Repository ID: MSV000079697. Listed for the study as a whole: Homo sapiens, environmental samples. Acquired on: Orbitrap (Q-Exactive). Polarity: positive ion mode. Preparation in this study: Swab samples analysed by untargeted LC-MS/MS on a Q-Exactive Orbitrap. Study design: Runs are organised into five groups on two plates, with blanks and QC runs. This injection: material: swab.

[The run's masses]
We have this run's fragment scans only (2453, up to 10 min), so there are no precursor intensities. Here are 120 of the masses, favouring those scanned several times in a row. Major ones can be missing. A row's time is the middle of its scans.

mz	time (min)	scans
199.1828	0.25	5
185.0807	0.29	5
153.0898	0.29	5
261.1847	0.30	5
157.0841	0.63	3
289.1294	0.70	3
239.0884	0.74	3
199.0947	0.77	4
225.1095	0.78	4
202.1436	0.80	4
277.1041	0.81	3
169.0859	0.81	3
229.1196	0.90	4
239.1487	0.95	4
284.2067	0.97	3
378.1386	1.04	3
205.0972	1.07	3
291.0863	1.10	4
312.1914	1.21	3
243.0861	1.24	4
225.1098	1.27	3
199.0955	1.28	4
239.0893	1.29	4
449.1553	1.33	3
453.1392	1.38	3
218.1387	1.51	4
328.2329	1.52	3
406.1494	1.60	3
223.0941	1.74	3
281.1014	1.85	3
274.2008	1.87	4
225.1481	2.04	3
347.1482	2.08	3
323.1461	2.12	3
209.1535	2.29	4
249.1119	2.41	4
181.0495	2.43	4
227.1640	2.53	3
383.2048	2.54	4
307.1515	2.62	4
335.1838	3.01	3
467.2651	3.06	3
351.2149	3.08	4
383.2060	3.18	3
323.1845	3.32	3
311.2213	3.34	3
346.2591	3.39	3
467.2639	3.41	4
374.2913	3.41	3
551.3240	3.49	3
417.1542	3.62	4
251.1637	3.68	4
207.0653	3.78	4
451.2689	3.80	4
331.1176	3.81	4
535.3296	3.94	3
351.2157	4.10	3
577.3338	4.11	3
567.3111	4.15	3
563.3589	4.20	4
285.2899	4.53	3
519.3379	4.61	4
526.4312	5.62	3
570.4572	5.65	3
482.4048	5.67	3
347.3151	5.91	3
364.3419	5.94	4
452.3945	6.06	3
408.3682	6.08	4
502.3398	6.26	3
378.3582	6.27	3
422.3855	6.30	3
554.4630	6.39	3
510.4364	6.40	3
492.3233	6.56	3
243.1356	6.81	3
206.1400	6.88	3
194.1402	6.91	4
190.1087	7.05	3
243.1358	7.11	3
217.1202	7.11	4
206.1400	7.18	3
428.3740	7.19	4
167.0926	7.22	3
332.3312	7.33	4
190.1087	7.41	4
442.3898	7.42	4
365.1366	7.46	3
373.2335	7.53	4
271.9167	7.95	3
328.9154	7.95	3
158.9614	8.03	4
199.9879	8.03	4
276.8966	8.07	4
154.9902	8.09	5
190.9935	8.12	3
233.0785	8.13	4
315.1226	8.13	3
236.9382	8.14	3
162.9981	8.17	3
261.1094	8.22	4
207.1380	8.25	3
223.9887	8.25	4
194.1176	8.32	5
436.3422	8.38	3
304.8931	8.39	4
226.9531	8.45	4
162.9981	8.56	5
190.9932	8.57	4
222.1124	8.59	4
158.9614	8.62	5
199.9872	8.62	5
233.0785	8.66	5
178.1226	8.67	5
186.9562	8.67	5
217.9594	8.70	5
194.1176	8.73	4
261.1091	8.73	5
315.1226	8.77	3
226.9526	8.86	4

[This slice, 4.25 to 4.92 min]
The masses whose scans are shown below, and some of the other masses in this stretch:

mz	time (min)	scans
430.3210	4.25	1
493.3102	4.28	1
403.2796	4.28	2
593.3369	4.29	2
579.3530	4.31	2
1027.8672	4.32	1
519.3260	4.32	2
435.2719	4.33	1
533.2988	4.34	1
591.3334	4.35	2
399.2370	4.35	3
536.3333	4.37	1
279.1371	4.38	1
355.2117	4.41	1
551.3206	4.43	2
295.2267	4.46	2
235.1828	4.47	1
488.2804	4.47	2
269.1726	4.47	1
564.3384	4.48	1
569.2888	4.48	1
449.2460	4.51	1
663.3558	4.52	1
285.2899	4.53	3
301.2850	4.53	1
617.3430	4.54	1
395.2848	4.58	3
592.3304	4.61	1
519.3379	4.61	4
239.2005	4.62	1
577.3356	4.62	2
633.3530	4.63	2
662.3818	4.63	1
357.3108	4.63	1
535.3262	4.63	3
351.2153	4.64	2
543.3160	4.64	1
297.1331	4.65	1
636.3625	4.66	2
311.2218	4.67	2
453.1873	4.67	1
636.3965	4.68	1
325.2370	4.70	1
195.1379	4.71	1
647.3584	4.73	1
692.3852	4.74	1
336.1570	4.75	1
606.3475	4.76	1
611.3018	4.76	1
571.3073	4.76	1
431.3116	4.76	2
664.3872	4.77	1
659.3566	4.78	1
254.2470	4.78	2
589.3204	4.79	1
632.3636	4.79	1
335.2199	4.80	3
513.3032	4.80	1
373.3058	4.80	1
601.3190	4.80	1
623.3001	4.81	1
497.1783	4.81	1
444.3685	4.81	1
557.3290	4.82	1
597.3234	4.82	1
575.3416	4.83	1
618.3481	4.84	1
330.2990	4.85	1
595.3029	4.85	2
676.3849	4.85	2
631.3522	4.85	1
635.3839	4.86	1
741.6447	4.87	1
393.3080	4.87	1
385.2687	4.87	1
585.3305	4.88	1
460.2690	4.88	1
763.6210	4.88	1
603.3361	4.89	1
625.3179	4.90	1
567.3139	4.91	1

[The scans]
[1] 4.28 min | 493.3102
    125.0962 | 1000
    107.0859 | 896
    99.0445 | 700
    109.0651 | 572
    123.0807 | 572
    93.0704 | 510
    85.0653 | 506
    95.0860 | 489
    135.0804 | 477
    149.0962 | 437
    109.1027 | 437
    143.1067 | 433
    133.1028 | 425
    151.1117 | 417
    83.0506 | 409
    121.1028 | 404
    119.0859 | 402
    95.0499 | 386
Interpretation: Low-mass fragments fit 151.1117 C10H15O+, 149.0962 C10H13O+, 143.1067 C8H15O2+, 135.0804 C9H11O+, 119.0859 C9H11+, 109.0651 C7H9O+, 107.0859 C8H11+, 99.0445 C5H7O2+, 95.0860 C7H11+, 93.0704 C7H9+, 85.0653 C5H9O+.

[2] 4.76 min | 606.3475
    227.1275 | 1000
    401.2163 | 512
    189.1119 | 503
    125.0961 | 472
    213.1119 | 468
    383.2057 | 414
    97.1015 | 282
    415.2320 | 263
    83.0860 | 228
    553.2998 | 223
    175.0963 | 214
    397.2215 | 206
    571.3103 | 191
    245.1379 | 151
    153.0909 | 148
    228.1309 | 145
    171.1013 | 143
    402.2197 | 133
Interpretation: Tentative composition C29H52NO12+.
Annotated peaks: 83.0860: C6H11+ | 97.1015: C7H13+ | 153.0909: C9H13O2+ | 171.1013: C9H15O3+ | 175.0963: C8H15O4+ | 189.1119: C9H17O4+ | 213.1119: C11H17O4+ | 227.1275: C12H19O4+ | 245.1379: C12H21O5+ | 383.2057: C20H31O7+ | 397.2215: C21H33O7+ | 401.2163: C20H33O8+ | 415.2320: C21H35O8+ | 553.2998: C29H45O10+ loss of 2 H2O + NH3 | 571.3103: C29H47O11+ loss of H2O + NH3

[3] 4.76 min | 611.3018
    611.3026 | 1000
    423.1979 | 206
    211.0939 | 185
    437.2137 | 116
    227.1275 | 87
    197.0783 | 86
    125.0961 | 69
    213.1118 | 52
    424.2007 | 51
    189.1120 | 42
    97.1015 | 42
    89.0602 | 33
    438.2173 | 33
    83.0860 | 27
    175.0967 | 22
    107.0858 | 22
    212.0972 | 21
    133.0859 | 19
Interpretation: Tentative composition C29H48NaO12+.
Annotated peaks: 83.0860: C6H11+ | 89.0602: C4H9O2+ | 97.1015: C7H13+ | 107.0858: C8H11+ | 133.0859: C6H13O3+ | 175.0967: C8H15O4+ | 189.1120: C9H17O4+ | 197.0783: C8H14NaO4+ | 211.0939: C9H16NaO4+ | 213.1118: C11H17O4+ | 227.1275: C12H19O4+ | 423.1979: C20H32NaO8+ | 437.2137: C21H34NaO8+ | 611.3026: C29H48NaO12+ (precursor)

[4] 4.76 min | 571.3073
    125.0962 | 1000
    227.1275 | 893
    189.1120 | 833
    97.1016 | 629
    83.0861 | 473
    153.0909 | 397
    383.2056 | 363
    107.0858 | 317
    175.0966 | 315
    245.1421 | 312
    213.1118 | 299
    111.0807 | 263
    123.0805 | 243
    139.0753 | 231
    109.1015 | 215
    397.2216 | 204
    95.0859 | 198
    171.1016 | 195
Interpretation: Candidate ion formulas, none certain: C24H47N2O13+ 0.26. Low-mass fragments fit 171.1016 C9H15O3+, 111.0807 C7H11O+, 109.1015 C8H13+, 107.0858 C8H11+, 97.1016 C7H13+, 95.0859 C7H11+, 83.0861 C6H11+.

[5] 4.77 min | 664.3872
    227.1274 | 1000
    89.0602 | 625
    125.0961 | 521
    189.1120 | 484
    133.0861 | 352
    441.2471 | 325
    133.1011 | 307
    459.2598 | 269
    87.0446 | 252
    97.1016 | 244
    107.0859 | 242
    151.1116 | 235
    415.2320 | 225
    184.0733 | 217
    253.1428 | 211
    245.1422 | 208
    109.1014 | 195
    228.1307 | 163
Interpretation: Tentative composition C32H58NO13+. (p = 0.80).
Annotated peaks: 87.0446: C4H7O2+ | 89.0602: C4H9O2+ | 97.1016: C7H13+ | 107.0859: C8H11+ | 109.1014: C8H13+ | 133.0861: C6H13O3+ | 133.1011: C10H13+ | 151.1116: C10H15O+ | 189.1120: C9H17O4+ | 227.1274: C12H19O4+ | 245.1422: C15H19NO2+• | 253.1428: C14H21O4+ | 415.2320: C21H35O8+ | 441.2471: C23H37O8+ | 459.2598: C23H39O9+

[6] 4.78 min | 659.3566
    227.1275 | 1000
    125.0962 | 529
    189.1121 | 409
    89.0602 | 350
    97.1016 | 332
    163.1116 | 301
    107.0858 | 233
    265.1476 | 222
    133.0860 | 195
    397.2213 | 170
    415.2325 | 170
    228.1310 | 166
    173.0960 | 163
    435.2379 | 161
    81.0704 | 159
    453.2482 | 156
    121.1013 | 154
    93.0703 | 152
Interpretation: Candidate ion formulas, none certain: C40H51O8+ 0.51. Top candidate: [M+H]+ of C40H50O8. If C40H51O8+: assigned ions: 453.2482 C24H37O8+, 435.2379 C24H35O7+, 415.2325 C21H35O8+, 397.2213 C21H33O7+, 227.1275 C12H19O4+, 189.1121 C9H17O4+, 173.0960 C12H13O+, 163.1116 C11H15O+, 121.1013 C9H13+, 107.0858 C8H11+, 97.1016 C7H13+, 93.0703 C7H9+, 81.0704 C6H9+.

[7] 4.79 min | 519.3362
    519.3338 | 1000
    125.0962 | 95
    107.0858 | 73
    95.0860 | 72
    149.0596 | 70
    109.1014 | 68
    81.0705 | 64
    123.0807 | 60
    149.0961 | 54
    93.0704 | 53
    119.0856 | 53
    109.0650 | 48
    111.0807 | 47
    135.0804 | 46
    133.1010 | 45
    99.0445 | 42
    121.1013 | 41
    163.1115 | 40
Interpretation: Low-mass fragments fit 149.0961 C10H13O+, 135.0804 C9H11O+, 133.1010 C10H13+, 121.1013 C9H13+, 119.0856 C9H11+, 111.0807 C7H11O+, 109.1014 C8H13+, 109.0650 C7H9O+, 107.0858 C8H11+, 99.0445 C5H7O2+, 95.0860 C7H11+, 93.0704 C7H9+, 81.0705 C6H9+.

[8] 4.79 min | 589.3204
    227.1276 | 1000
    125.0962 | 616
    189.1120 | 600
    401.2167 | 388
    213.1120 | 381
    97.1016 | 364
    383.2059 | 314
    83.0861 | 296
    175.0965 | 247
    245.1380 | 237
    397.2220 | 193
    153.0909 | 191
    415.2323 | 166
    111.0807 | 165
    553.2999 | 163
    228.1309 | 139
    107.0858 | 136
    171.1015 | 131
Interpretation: Tentative composition C29H49O12+.
Annotated peaks: 83.0861: C6H11+ | 97.1016: C7H13+ | 107.0858: C8H11+ | 111.0807: C7H11O+ | 153.0909: C9H13O2+ | 171.1015: C9H15O3+ | 175.0965: C8H15O4+ | 189.1120: C9H17O4+ | 213.1120: C11H17O4+ | 227.1276: C12H19O4+ | 245.1380: C12H21O5+ | 383.2059: C20H31O7+ | 397.2220: C21H33O7+ | 401.2167: C20H33O8+ | 415.2323: C21H35O8+ | 553.2999: C29H45O10+ loss of 2 H2O

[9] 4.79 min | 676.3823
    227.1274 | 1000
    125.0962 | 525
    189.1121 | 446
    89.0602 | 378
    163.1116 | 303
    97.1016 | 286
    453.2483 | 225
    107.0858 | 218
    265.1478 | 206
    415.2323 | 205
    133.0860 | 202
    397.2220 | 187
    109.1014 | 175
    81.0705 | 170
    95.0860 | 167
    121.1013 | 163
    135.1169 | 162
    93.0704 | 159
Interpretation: Low-mass fragments fit 163.1116 C11H15O+, 135.1169 C10H15+, 133.0860 C6H13O3+, 121.1013 C9H13+, 109.1014 C8H13+, 107.0858 C8H11+, 97.1016 C7H13+, 95.0860 C7H11+, 93.0704 C7H9+, 89.0602 C4H9O2+, 81.0705 C6H9+. Possible markers: 133.0860 (polyethylene glycol unit), 89.0602 (polyethylene glycol unit).

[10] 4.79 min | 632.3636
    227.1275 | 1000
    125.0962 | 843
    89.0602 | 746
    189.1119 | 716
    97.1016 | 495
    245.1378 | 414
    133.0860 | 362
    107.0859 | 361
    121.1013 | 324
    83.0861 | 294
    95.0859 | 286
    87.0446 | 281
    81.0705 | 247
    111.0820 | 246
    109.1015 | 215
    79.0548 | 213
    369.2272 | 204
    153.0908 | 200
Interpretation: Candidate ion formulas, none certain: C31H54NO12+ 0.64. If C31H54NO12+: assigned ions: 369.2272 C20H33O6+, 245.1378 C12H21O5+, 227.1275 C12H19O4+, 189.1119 C9H17O4+, 153.0908 C9H13O2+, 133.0860 C6H13O3+, 121.1013 C9H13+, 109.1015 C8H13+, 107.0859 C8H11+, 97.1016 C7H13+, 95.0859 C7H11+, 89.0602 C4H9O2+, 87.0446 C4H7O2+, 83.0861 C6H11+, 81.0705 C6H9+, 79.0548 C6H7+.

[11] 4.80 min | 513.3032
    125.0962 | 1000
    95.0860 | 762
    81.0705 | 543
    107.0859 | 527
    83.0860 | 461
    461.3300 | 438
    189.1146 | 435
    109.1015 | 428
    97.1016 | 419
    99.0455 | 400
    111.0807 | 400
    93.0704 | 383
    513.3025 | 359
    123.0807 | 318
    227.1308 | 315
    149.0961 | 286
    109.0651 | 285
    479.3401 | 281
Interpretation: Low-mass fragments fit 149.0961 C10H13O+, 111.0807 C7H11O+, 109.1015 C8H13+, 109.0651 C7H9O+, 107.0859 C8H11+, 97.1016 C7H13+, 95.0860 C7H11+, 93.0704 C7H9+, 83.0860 C6H11+, 81.0705 C6H9+.

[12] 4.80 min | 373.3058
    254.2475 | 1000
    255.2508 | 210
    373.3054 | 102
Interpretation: Likely CCCCCCCCCCCCCC(=O)NCCN(CCO)CC(=O)O or a close isomer (C20H40N2O4, [M+H]+). (p = 0.81).
Annotated peaks: 254.2475: C16H32NO+ | 373.3054: C20H41N2O4+ (precursor)

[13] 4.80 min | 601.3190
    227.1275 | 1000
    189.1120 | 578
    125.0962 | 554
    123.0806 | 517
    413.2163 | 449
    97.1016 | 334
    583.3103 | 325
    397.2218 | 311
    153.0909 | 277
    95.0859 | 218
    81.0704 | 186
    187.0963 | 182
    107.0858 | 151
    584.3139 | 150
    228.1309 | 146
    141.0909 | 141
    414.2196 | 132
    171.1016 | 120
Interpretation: Ion C30H49O12+, likely [M+H]+ of C30H48O12; structure open. A better scan would help confirm this. (p = 0.79).
Annotated peaks: 81.0704: C6H9+ | 95.0859: C7H11+ | 97.1016: C7H13+ | 107.0858: C8H11+ | 141.0909: C8H13O2+ | 153.0909: C9H13O2+ | 171.1016: C9H15O3+ | 187.0963: C9H15O4+ | 189.1120: C9H17O4+ | 227.1275: C12H19O4+ | 397.2218: C21H33O7+ | 413.2163: C21H33O8+ | 583.3103: C30H47O11+ loss of H2O

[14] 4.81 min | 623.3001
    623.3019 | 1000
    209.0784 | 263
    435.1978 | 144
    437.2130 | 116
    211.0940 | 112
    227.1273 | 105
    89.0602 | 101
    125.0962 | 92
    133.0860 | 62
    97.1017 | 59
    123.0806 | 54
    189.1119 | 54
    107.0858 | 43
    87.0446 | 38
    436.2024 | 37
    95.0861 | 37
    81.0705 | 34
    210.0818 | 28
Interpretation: Comes out with scan 13, and the two masses fit one molecule, C30H48O12, as [M+H]+ there and [M+Na]+ here. That would make the ion C30H48NaO12+.
Annotated peaks: 81.0705: C6H9+ | 87.0446: C4H7O2+ | 89.0602: C4H9O2+ | 95.0861: C7H11+ | 97.1017: C7H13+ | 107.0858: C8H11+ | 133.0860: C6H13O3+ | 189.1119: C9H17O4+ | 209.0784: C9H14NaO4+ | 211.0940: C9H16NaO4+ | 227.1273: C12H19O4+ | 435.1978: C21H32NaO8+ | 437.2130: C21H34NaO8+ | 623.3019: C30H48NaO12+ (precursor)

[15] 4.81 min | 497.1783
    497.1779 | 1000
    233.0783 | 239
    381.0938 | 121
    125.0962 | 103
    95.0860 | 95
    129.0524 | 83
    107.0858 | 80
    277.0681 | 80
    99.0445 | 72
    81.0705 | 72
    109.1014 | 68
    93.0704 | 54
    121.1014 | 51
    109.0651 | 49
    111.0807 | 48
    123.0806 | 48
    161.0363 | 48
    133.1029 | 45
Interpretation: Tentative composition C25H30NaO9+. This ion alone may not settle the call. (p = 0.63).
Annotated peaks: 81.0705: C6H9+ | 93.0704: C7H9+ | 95.0860: C7H11+ | 99.0445: C5H7O2+ | 107.0858: C8H11+ | 109.0651: C7H9O+ | 109.1014: C8H13+ | 111.0807: C7H11O+ | 121.1014: C9H13+ | 129.0524: C4H10NaO3+ | 233.0783: C11H14NaO4+ | 277.0681: C12H14NaO6+ | 381.0938: C19H18NaO7+ | 497.1779: C25H30NaO9+ (precursor)

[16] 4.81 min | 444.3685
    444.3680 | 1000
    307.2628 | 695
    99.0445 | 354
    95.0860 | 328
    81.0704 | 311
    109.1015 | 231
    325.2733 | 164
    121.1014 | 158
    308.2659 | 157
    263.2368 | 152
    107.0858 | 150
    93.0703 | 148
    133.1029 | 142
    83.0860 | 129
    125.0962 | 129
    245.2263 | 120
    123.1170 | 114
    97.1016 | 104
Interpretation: Candidate ion formulas, none certain: C25H50NO5+ 0.58. If C25H50NO5+: assigned product ions: 325.2733 C20H37O3+, 123.1170 C9H15+, 121.1014 C9H13+, 109.1015 C8H13+, 107.0858 C8H11+, 99.0445 C5H7O2+, 97.1016 C7H13+, 95.0860 C7H11+, 93.0703 C7H9+, 83.0860 C6H11+, 81.0704 C6H9+.

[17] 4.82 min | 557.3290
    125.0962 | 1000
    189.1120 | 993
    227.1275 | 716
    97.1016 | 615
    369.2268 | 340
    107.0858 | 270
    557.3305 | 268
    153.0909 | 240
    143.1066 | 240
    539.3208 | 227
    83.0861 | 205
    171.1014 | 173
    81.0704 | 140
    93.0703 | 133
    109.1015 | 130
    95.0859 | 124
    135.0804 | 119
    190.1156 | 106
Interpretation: Tentative composition C29H49O10+. This ion alone may not settle the call. (p = 0.69).
Annotated peaks: 81.0704: C6H9+ | 83.0861: C6H11+ | 93.0703: C7H9+ | 95.0859: C7H11+ | 97.1016: C7H13+ | 107.0858: C8H11+ | 109.1015: C8H13+ | 135.0804: C9H11O+ | 143.1066: C8H15O2+ | 153.0909: C9H13O2+ | 171.1014: C9H15O3+ | 189.1120: C9H17O4+ | 227.1275: C12H19O4+ | 369.2268: C20H33O6+ | 539.3208: C29H47O9+ loss of H2O | 557.3305: C29H49O10+ (precursor)

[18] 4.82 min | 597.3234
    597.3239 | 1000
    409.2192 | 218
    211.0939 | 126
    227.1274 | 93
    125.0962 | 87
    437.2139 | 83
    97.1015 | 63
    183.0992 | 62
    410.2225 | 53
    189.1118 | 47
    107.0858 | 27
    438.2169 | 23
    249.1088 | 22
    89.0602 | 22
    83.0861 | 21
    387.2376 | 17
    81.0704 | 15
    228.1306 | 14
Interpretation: Tentative composition C29H50NaO11+.
Annotated peaks: 81.0704: C6H9+ | 83.0861: C6H11+ | 89.0602: C4H9O2+ | 97.1015: C7H13+ | 107.0858: C8H11+ | 183.0992: C8H16NaO3+ | 189.1118: C9H17O4+ | 211.0939: C9H16NaO4+ | 227.1274: C12H19O4+ | 249.1088: C12H18NaO4+ | 387.2376: C20H35O7+ | 409.2192: C20H34NaO7+ | 437.2139: C21H34NaO8+ | 597.3239: C29H50NaO11+ (precursor)

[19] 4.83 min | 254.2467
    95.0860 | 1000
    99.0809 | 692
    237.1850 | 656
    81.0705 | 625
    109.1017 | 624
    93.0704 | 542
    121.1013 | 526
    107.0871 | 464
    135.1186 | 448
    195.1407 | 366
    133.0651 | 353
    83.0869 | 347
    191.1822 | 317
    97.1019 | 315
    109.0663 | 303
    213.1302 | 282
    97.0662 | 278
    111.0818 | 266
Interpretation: Low-mass fragments fit 109.1017 C8H13+, 99.0809 C6H11O+, 97.1019 C7H13+, 95.0860 C7H11+, 81.0705 C6H9+.

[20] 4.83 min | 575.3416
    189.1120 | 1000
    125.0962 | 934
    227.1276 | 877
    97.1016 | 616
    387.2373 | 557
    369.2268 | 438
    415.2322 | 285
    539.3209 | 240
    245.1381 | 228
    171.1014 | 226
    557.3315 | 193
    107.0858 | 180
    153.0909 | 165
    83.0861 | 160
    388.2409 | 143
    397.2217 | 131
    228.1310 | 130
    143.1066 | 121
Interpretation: Tentative composition C29H51O11+.
Annotated peaks: 83.0861: C6H11+ | 97.1016: C7H13+ | 107.0858: C8H11+ | 143.1066: C8H15O2+ | 153.0909: C9H13O2+ | 171.1014: C9H15O3+ | 189.1120: C9H17O4+ | 227.1276: C12H19O4+ | 245.1381: C12H21O5+ | 369.2268: C20H33O6+ | 387.2373: C20H35O7+ | 397.2217: C21H33O7+ | 415.2322: C21H35O8+ | 539.3209: C29H47O9+ loss of 2 H2O | 557.3315: C29H49O10+ loss of H2O

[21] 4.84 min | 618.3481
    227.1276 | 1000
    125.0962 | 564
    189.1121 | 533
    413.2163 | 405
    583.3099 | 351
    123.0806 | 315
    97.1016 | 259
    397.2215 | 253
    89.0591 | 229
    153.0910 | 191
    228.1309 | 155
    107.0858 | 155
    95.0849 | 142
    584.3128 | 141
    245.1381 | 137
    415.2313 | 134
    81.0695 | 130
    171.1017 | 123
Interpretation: Tentative composition C30H52NO12+. This ion alone may not settle the call. (p = 0.70).
Annotated peaks: 81.0695: C6H9+ | 89.0591: C4H9O2+ | 95.0849: C7H11+ | 97.1016: C7H13+ | 107.0858: C8H11+ | 153.0910: C9H13O2+ | 171.1017: C9H15O3+ | 189.1121: C9H17O4+ | 227.1276: C12H19O4+ | 245.1381: C12H21O5+ | 397.2215: C21H33O7+ | 413.2163: C21H33O8+ | 415.2313: C21H35O8+ | 583.3099: C30H47O11+ loss of H2O + NH3

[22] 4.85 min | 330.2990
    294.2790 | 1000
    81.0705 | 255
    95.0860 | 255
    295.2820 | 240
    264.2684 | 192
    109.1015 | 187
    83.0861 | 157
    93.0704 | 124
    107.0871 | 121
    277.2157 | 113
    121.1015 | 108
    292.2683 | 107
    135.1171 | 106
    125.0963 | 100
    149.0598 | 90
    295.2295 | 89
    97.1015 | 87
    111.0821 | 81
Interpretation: Tentative composition C19H40NO3+. (p = 0.77).
Annotated peaks: 81.0705: C6H9+ | 83.0861: C6H11+ | 93.0704: C7H9+ | 95.0860: C7H11+ | 97.1015: C7H13+ | 109.1015: C8H13+ | 121.1015: C9H13+ | 135.1171: C10H15+ | 264.2684: C18H34N+ | 294.2790: C19H36NO+ loss of 2 H2O

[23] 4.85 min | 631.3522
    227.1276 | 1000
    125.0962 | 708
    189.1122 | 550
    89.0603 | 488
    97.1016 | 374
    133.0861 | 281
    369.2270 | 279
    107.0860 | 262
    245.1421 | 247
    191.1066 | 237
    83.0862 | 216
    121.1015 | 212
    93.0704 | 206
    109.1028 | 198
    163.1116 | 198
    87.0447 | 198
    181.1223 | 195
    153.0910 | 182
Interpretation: Low-mass fragments fit 163.1116 C11H15O+, 133.0861 C6H13O3+, 121.1015 C9H13+, 107.0860 C8H11+, 97.1016 C7H13+, 93.0704 C7H9+, 89.0603 C4H9O2+, 87.0447 C4H7O2+, 83.0862 C6H11+. Possible markers: 133.0861 (polyethylene glycol unit), 89.0603 (polyethylene glycol unit).

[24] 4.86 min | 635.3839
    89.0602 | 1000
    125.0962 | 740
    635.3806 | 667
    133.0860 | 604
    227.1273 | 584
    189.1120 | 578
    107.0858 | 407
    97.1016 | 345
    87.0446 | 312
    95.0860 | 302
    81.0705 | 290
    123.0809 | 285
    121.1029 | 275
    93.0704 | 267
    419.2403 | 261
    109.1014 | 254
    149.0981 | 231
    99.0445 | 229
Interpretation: Tentative composition C31H56NO12+.

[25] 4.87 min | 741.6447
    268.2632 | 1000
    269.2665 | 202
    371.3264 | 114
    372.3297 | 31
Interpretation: Tentative composition C42H85N4O6+. (p = 0.81).
Annotated peaks: 268.2632: C17H34NO+ | 371.3264: C21H43N2O3+

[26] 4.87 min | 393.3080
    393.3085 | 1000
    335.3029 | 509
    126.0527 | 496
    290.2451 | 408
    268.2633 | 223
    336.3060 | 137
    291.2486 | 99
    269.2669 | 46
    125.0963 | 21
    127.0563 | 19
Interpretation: Likely Myristamidopropyl betaine, CCCCCCCCCCCCCC(=O)NCCC[N+](C)(C)CC(=O)[O-] or a close isomer (C21H42N2O3, [M+Na]+). (p = 0.72). Likely class: Carboxylic acids and derivatives.
Annotated peaks: 126.0527: C4H9NNaO2+ | 268.2633: C17H34NO+ | 290.2451: C17H33NNaO+ | 335.3029: C19H40N2NaO+ loss of C2H2O2 | 393.3085: C21H42N2NaO3+ (precursor)

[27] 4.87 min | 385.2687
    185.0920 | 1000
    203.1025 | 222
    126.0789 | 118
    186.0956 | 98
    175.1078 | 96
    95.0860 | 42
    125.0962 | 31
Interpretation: Candidate ion formulas, none certain: C20H37N2O5+ 0.54. Top candidate: [M+H]+ of C20H36N2O5. If C20H37N2O5+: fragments: 203.1025 C8H15N2O4+, 185.0920 C8H13N2O3+, 175.1078 C7H15N2O3+, 95.0860 C7H11+.

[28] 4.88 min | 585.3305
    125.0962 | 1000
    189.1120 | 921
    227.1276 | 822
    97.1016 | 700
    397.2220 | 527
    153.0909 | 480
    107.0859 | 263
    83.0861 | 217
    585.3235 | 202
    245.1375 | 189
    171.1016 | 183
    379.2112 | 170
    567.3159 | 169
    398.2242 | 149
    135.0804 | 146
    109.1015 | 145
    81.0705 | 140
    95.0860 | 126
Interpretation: Low-mass fragments fit 171.1016 C9H15O3+, 135.0804 C9H11O+, 109.1015 C8H13+, 107.0859 C8H11+, 97.1016 C7H13+, 95.0860 C7H11+, 83.0861 C6H11+, 81.0705 C6H9+.

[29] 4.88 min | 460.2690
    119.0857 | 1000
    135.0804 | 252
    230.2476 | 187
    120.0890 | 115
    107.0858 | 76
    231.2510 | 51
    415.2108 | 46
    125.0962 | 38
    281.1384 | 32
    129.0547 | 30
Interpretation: Tentative composition C26H38NO6+. A better scan would help confirm this. (p = 0.86).
Annotated peaks: 107.0858: C8H11+ | 119.0857: C9H11+ | 135.0804: C9H11O+ | 230.2476: C14H32NO+ | 415.2108: C24H31O6+ loss of C2H7N

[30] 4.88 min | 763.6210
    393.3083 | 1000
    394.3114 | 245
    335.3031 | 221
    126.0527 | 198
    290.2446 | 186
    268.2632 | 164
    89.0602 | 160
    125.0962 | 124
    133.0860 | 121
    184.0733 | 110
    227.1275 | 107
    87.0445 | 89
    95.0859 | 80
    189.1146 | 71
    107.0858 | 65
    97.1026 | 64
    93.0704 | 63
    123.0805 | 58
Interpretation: Low-mass fragments fit 133.0860 C6H13O3+, 107.0858 C8H11+, 95.0859 C7H11+, 93.0704 C7H9+, 89.0602 C4H9O2+, 87.0445 C4H7O2+. Possible markers: 89.0602 (polyethylene glycol unit).

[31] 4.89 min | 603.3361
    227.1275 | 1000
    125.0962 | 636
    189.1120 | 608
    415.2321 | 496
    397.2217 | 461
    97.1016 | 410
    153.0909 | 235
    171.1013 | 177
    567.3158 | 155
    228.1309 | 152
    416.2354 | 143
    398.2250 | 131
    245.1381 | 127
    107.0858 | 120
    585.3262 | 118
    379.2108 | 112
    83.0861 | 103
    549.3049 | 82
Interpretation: Tentative composition C30H51O12+.
Annotated peaks: 83.0861: C6H11+ | 97.1016: C7H13+ | 107.0858: C8H11+ | 153.0909: C9H13O2+ | 171.1013: C9H15O3+ | 189.1120: C9H17O4+ | 227.1275: C12H19O4+ | 245.1381: C12H21O5+ | 379.2108: C21H31O6+ | 397.2217: C21H33O7+ | 415.2321: C21H35O8+ | 549.3049: C30H45O9+ loss of 3 H2O | 567.3158: C30H47O10+ loss of 2 H2O | 585.3262: C30H49O11+ loss of H2O

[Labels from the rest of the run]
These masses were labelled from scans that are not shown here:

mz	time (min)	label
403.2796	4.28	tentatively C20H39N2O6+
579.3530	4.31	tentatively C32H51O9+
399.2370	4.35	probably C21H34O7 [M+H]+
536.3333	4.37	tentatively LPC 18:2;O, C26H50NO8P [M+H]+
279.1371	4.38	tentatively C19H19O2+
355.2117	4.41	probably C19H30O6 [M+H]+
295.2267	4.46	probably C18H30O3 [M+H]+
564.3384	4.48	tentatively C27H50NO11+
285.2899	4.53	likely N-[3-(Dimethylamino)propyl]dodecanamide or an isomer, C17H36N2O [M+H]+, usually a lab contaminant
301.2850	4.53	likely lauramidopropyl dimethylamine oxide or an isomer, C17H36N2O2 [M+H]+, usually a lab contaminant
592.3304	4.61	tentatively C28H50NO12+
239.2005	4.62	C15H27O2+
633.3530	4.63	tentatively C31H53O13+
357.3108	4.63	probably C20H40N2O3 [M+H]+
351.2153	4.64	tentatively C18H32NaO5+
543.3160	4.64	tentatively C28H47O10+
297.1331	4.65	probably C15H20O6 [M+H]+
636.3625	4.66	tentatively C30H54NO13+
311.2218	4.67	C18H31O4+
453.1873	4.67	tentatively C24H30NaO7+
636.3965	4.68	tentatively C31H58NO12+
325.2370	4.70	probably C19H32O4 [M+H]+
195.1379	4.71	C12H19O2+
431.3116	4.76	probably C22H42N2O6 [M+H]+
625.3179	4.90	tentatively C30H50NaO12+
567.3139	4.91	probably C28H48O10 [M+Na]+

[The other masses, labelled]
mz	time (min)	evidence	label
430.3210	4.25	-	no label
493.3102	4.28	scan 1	no label
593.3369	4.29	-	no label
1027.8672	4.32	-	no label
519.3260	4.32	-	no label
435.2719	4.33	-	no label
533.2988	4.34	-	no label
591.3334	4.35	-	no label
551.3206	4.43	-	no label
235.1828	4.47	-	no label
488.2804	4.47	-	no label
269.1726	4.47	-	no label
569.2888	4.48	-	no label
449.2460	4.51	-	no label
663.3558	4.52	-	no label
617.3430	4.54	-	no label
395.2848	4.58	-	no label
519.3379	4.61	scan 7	no label
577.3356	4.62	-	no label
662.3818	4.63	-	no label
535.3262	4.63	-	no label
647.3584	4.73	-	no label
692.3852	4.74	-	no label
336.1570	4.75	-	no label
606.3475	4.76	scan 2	tentatively C29H52NO12+
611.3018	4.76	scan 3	tentatively C29H48NaO12+
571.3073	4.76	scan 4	no label
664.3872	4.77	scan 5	tentatively C32H58NO13+
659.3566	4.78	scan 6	no label
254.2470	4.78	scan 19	no label
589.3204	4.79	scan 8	tentatively C29H49O12+
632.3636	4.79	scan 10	no label
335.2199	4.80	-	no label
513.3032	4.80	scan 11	no label
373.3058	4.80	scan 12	likely CCCCCCCCCCCCCC(=O)NCCN(CCO)CC(=O)O or an isomer, C20H40N2O4 [M+H]+, usually a lab contaminant
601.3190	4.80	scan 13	probably C30H48O12 [M+H]+
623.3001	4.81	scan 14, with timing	probably [M+Na]+ of the molecule that gives 601.3190 (C30H48O12)
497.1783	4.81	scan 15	tentatively C25H30NaO9+
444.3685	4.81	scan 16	no label
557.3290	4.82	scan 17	tentatively C29H49O10+
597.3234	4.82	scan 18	tentatively C29H50NaO11+
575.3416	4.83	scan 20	tentatively C29H51O11+
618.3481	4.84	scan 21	tentatively C30H52NO12+
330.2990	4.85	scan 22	tentatively C19H40NO3+
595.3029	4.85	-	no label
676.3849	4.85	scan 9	no label
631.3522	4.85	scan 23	no label
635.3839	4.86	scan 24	perhaps an isotope peak of C31H56NO12+
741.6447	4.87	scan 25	tentatively C42H85N4O6+
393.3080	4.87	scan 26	likely Myristamidopropyl betaine or an isomer, C21H42N2O3 [M+Na]+, usually a lab contaminant
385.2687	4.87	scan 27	no label
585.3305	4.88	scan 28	no label
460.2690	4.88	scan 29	tentatively C26H38NO6+
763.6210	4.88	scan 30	no label
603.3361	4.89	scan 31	tentatively C30H51O12+

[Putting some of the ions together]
- At 4.80 min, 2 masses probably come from one molecule, C30H48O12: 601.3190 [M+H]+ and 623.3001 [M+Na]+.